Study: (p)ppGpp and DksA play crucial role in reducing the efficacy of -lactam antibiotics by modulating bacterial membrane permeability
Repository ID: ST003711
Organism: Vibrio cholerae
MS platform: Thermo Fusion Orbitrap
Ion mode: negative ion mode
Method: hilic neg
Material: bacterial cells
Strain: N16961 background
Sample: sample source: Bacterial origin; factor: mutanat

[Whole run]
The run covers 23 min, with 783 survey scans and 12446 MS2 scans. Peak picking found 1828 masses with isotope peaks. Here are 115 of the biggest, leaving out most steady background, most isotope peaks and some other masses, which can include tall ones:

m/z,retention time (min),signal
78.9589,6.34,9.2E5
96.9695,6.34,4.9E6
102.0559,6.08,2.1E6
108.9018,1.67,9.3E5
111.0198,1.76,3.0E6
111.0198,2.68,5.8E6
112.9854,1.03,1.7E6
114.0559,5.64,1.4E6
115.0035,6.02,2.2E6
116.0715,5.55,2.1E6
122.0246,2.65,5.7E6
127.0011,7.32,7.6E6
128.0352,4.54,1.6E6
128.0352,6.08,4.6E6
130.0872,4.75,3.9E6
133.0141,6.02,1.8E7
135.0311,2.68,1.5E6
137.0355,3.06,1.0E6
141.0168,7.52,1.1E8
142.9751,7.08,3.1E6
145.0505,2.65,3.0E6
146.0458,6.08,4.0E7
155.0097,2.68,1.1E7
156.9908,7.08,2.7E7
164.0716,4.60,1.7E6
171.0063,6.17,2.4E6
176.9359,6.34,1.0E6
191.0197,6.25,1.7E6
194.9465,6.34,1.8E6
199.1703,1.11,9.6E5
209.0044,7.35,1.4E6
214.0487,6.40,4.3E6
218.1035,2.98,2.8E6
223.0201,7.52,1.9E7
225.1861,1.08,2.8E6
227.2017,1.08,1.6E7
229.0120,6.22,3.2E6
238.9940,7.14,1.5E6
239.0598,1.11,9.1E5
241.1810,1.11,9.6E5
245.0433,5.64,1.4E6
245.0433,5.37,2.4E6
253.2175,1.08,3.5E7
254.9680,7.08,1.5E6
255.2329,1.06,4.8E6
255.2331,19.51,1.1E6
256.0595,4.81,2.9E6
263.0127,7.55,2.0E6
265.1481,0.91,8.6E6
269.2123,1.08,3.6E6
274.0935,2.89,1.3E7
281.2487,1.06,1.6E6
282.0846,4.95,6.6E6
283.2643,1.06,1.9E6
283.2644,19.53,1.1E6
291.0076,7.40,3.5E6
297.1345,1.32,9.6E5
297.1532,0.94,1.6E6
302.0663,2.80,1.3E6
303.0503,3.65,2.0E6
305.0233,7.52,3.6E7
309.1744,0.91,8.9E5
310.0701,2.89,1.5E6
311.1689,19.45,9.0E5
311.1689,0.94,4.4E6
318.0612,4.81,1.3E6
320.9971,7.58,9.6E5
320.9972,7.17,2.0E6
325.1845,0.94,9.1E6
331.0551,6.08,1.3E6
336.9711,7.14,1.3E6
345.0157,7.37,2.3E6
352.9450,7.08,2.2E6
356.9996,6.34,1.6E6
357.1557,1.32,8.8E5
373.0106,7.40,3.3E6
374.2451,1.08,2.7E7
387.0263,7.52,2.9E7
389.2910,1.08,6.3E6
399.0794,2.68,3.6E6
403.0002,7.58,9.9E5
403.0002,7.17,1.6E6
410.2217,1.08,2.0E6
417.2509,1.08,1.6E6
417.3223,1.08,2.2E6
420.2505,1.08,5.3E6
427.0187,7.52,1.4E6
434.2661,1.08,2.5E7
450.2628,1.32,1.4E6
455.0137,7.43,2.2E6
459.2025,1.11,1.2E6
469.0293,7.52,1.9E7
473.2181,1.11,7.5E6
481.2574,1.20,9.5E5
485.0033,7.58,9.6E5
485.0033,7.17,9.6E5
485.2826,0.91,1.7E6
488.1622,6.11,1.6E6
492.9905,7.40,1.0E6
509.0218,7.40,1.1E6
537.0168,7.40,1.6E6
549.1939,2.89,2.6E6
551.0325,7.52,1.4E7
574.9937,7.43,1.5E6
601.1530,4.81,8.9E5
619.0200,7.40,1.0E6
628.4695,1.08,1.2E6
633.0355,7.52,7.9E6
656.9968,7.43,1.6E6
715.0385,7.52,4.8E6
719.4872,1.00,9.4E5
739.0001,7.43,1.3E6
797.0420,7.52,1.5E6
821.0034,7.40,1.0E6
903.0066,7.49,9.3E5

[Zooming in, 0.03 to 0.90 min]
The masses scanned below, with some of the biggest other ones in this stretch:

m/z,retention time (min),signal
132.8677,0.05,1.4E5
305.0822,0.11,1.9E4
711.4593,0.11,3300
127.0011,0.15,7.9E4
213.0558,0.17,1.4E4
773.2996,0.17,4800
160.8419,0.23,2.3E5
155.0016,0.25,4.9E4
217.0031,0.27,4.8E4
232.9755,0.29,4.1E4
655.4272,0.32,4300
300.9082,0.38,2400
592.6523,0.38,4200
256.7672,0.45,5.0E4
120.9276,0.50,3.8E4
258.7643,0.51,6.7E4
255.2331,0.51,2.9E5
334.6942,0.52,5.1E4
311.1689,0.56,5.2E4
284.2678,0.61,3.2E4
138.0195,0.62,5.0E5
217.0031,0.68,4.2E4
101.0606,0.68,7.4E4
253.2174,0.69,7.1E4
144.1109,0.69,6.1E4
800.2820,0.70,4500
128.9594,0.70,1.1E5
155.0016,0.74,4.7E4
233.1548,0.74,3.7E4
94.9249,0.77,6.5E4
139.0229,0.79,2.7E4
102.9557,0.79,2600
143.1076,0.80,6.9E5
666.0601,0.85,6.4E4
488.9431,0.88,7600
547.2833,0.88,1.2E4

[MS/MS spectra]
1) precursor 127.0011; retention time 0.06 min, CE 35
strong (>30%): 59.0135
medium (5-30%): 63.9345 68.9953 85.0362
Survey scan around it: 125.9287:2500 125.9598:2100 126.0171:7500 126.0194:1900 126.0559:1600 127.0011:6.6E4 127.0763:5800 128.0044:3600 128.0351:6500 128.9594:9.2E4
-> Ion formula probably C3H2F3O2-. Much of the strong signal is not assigned to this ion.

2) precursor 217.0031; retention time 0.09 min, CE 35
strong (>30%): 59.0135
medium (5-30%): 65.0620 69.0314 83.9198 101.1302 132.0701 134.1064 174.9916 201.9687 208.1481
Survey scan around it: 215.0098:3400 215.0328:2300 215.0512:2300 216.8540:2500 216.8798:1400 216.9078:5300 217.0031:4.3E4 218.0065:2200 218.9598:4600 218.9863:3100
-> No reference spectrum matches. Ranked ion formulas (unconfirmed): C4H11O6P2-, score 0.10. Mass differences fit C2H2O to 174.9916.

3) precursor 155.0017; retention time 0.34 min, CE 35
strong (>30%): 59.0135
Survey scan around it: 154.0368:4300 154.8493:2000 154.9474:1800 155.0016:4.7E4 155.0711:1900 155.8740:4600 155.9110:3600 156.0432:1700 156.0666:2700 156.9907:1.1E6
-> Ion formula probably C3H7O5S-. The call may need more than this one scan. (p = 0.84).
Peaks:
59.0135 C2H3O2-
Possible structures for C3H8O5S [M-H]- (probability):
LLQ, O=S(=O)(O)CC(O)CO, p=45%
2,2-dihydroxypropane-1-sulfonic acid, CC(O)(O)CS(=O)(=O)O, p=3%
none of these, p=52%

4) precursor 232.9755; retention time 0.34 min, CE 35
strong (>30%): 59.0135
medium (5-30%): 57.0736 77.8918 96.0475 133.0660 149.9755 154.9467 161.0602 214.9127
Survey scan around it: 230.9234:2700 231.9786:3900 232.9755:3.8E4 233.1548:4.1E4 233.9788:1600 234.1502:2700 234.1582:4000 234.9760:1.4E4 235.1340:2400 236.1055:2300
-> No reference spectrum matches. Ranked ion formulas (unconfirmed): C7H5O7S-, score 0.11. The spectrum may be mixed.

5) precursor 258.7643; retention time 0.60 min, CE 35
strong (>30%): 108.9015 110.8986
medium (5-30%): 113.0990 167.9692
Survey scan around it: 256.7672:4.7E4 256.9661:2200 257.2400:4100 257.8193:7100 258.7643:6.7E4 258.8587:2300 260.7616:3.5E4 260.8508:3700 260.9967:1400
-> Likely inorganic or metal-containing ion. (p = 0.65)

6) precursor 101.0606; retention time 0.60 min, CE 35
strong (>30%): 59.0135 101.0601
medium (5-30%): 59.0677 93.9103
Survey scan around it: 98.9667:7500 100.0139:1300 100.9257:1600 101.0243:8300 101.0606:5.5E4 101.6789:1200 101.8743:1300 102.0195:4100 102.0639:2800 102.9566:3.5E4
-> Ion C5H9O2-, likely [M-H]- of C5H10O2; structure open. (p = 0.75).
Peaks:
101.0601 C5H9O2- (precursor)
59.0135 C2H3O2-

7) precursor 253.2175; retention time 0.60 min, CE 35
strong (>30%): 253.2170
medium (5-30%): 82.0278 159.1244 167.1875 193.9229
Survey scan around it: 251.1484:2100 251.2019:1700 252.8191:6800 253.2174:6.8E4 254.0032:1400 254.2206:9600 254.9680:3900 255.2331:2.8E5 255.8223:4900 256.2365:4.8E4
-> Ion formula probably C16H29O2-.

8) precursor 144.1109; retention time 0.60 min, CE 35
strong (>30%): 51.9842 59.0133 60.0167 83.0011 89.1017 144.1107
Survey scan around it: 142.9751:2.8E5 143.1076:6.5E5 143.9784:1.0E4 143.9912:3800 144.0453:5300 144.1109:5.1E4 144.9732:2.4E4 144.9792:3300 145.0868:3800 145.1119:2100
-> Composition C8H15O2-; not identified further. The selected precursor is its M+1 isotope peak.

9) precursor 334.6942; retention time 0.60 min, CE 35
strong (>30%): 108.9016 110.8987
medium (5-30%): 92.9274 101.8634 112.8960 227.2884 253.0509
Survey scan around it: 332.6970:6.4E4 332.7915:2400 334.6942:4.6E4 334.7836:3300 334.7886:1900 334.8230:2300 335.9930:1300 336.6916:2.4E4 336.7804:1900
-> Likely inorganic or metal-containing ion. (p = 0.80)

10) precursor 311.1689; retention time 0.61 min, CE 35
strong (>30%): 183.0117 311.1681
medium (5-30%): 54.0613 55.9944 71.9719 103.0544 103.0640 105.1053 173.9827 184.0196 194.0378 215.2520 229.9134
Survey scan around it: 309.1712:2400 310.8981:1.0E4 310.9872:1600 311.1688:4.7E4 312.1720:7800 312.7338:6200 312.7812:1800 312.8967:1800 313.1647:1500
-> Ion formula probably C17H27O3S-. (p = 0.68).
Peaks:
311.1681 C17H27O3S- (precursor)
184.0196 C8H8O3S-•
183.0117 C8H7O3S-
103.0544 C8H7-
Possible structures for C17H28O3S [M-H]- (probability):
4-undecan-3-ylbenzenesulfonic acid, CCCCCCCCC(CC)c1ccc(S(=O)(=O)O)cc1, p=30%
C11-LAS, CCCCCCC(CCCC)c1ccc(S(=O)(=O)O)cc1, p=13%
4-undecylbenzenesulfonic acid, CCCCCCCCCCCc1ccc(S(=O)(=O)O)cc1, p=9%
4-undecan-2-ylbenzenesulfonic acid, CCCCCCCCCC(C)c1ccc(S(=O)(=O)O)cc1, p=5%
none of these, p=43%

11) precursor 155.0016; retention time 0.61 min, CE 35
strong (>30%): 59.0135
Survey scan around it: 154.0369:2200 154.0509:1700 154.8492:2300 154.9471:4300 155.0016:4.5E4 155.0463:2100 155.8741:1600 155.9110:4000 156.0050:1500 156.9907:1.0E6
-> Ion formula probably C3H7O5S-. The call may need more than this one scan. (p = 0.83).
Peaks:
59.0135 C2H3O2-
Possible structures for C3H8O5S [M-H]- (probability):
LLQ, O=S(=O)(O)CC(O)CO, p=45%
2,2-dihydroxypropane-1-sulfonic acid, CC(O)(O)CS(=O)(=O)O, p=3%
none of these, p=52%

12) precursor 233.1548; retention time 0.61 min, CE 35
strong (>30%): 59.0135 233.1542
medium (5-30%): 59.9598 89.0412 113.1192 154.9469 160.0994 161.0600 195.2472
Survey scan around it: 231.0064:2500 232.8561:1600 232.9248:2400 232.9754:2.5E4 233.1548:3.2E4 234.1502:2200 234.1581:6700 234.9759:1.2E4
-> Composition C15H21O2-; not identified further. A better scan would help confirm this.

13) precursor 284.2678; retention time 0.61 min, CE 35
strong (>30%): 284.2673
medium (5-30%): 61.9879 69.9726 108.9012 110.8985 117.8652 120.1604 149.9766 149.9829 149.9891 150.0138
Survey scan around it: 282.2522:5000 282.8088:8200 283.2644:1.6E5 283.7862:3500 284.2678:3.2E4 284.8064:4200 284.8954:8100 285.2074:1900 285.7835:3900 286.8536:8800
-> Ion formula probably C18H35O2-. The selected precursor is its M+1 isotope peak.

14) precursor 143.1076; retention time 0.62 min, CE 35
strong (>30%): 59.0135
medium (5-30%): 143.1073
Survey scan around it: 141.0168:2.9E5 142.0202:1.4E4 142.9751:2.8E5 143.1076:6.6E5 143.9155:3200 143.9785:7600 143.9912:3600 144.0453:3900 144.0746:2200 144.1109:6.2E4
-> Ion C8H15O2-, likely [M-H]- of C8H16O2; structure open. (p = 0.86).
Peaks:
143.1073 C8H15O2- (precursor)
59.0135 C2H3O2-
Possible structures for C8H16O2 [M-H]- (probability):
Hexyl acetate, CCCCCCOC(C)=O, p=25%
none of these, p=75%

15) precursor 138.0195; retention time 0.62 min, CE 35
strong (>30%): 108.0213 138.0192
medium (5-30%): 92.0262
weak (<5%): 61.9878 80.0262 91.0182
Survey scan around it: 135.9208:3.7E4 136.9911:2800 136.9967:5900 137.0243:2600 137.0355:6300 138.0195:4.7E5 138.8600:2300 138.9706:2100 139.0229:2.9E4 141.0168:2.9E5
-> Ion C6H4NO3-, likely [M-H]- of C6H5NO3; structure open.

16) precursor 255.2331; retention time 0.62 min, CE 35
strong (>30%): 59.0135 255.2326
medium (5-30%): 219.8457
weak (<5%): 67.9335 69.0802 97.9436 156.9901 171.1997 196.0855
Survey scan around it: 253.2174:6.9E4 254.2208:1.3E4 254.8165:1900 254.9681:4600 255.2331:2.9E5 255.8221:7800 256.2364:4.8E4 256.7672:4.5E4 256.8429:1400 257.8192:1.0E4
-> Composition C16H31O2-; not identified further. A better scan would help confirm this. (p = 0.96).
Peaks:
255.2326 C16H31O2- (precursor)
59.0135 C2H3O2-
Possible structures for C16H32O2 [M-H]- (probability):
tetradecan-2-yl acetate, CCCCCCCCCCCCC(C)OC(C)=O, p=8%
Tetradecyl acetate, CCCCCCCCCCCCCCOC(C)=O, p=5%
tetradecan-6-yl acetate, CCCCCCCCC(CCCCC)OC(C)=O, p=5%
tetradecan-7-yl acetate, CCCCCCCC(CCCCCC)OC(C)=O, p=5%
none of these, p=77%

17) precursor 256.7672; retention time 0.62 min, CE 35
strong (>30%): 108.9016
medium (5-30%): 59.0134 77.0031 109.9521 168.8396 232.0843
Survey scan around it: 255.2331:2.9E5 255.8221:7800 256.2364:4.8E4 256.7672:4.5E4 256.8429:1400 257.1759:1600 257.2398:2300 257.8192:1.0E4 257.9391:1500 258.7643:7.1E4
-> Likely inorganic or metal-containing ion. A better scan would help confirm this. (p = 0.78) The spectrum may be mixed.

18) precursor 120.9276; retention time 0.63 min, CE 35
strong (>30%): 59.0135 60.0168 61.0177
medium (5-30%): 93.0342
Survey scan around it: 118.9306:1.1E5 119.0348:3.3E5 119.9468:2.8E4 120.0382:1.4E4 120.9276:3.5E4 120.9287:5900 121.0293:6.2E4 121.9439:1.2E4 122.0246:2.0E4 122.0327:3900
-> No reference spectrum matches. Formula: undetermined. The spectrum may be mixed.

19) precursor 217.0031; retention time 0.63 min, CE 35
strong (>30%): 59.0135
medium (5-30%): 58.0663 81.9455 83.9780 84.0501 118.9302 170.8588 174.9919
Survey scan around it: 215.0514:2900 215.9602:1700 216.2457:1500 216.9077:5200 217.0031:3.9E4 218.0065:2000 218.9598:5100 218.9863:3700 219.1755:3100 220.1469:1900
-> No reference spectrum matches. Ranked ion formulas (unconfirmed): C4H11O6P2-, score 0.16. Mass differences fit C2H2O to 174.9919.

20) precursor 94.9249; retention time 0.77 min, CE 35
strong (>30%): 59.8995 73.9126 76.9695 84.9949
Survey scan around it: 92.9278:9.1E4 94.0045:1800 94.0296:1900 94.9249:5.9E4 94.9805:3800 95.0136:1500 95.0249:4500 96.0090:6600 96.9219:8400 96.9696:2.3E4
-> Likely inorganic or metal-containing ion. (p = 0.65)

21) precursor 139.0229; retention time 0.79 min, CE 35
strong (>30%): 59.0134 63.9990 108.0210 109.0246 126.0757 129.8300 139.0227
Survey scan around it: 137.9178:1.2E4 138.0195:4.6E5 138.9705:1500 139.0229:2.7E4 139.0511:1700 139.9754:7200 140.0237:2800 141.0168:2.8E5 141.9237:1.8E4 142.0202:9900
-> Composition C6H4NO3-; not identified further. The selected precursor is its M+1 isotope peak.

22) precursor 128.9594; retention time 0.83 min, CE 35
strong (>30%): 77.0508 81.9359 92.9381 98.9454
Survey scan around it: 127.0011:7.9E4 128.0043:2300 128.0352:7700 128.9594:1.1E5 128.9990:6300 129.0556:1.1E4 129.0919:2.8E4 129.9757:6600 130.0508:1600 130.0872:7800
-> Likely inorganic or metal-containing ion. (p = 0.65)

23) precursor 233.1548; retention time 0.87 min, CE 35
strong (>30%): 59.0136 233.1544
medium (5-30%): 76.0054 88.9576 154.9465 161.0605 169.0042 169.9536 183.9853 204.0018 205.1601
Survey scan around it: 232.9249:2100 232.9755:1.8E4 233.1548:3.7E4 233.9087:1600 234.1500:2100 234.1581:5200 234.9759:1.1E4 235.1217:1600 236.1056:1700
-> Composition C15H21O2-; not identified further.

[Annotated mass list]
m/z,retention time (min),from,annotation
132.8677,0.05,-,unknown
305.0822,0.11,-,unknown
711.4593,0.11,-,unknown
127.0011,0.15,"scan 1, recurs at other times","tentatively C3H2F3O2- (the spectrum may be mixed) (perhaps background, or a peak's tail)"
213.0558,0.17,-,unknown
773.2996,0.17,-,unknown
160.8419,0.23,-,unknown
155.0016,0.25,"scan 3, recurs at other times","tentatively C3H7O5S- (perhaps background, or a peak's tail)"
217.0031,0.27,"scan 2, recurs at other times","unknown (perhaps background, or a peak's tail)"
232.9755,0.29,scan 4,unknown
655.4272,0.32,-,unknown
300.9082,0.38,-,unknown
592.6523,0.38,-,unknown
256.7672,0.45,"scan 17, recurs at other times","probably an inorganic or metal-containing ion (perhaps background, or a peak's tail)"
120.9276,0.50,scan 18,unknown
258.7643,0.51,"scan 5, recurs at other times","probably an inorganic or metal-containing ion (perhaps background, or a peak's tail)"
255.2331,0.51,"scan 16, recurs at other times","probably C16H31O2- (perhaps background, or a peak's tail)"
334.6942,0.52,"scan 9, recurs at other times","probably an inorganic or metal-containing ion (perhaps background, or a peak's tail)"
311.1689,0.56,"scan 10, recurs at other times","tentatively C17H27O3S- (perhaps background, or a peak's tail)"
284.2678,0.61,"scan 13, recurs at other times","perhaps an isotope peak of C18H35O2- (perhaps background, or a peak's tail)"
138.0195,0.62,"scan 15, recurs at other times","probably C6H5NO3 [M-H]- (perhaps background, or a peak's tail)"
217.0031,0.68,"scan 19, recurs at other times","unknown (perhaps background, or a peak's tail)"
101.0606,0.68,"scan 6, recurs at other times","probably C5H10O2 [M-H]- (perhaps background, or a peak's tail)"
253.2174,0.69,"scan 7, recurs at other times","tentatively C16H29O2- (perhaps background, or a peak's tail)"
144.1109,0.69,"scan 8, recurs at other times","perhaps an isotope peak of C8H15O2- (perhaps background, or a peak's tail)"
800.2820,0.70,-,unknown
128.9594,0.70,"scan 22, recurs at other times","probably an inorganic or metal-containing ion (perhaps background, or a peak's tail)"
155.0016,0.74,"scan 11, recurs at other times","tentatively C3H7O5S- (perhaps background, or a peak's tail)"
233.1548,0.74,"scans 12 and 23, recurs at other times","probably C15H21O2- (perhaps background, or a peak's tail)"
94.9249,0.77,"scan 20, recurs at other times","probably an inorganic or metal-containing ion (perhaps background, or a peak's tail)"
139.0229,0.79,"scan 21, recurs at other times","perhaps an isotope peak of C6H4NO3- (perhaps background, or a peak's tail)"
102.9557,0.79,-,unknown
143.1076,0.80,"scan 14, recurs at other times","probably C8H16O2 [M-H]- (perhaps background, or a peak's tail)"
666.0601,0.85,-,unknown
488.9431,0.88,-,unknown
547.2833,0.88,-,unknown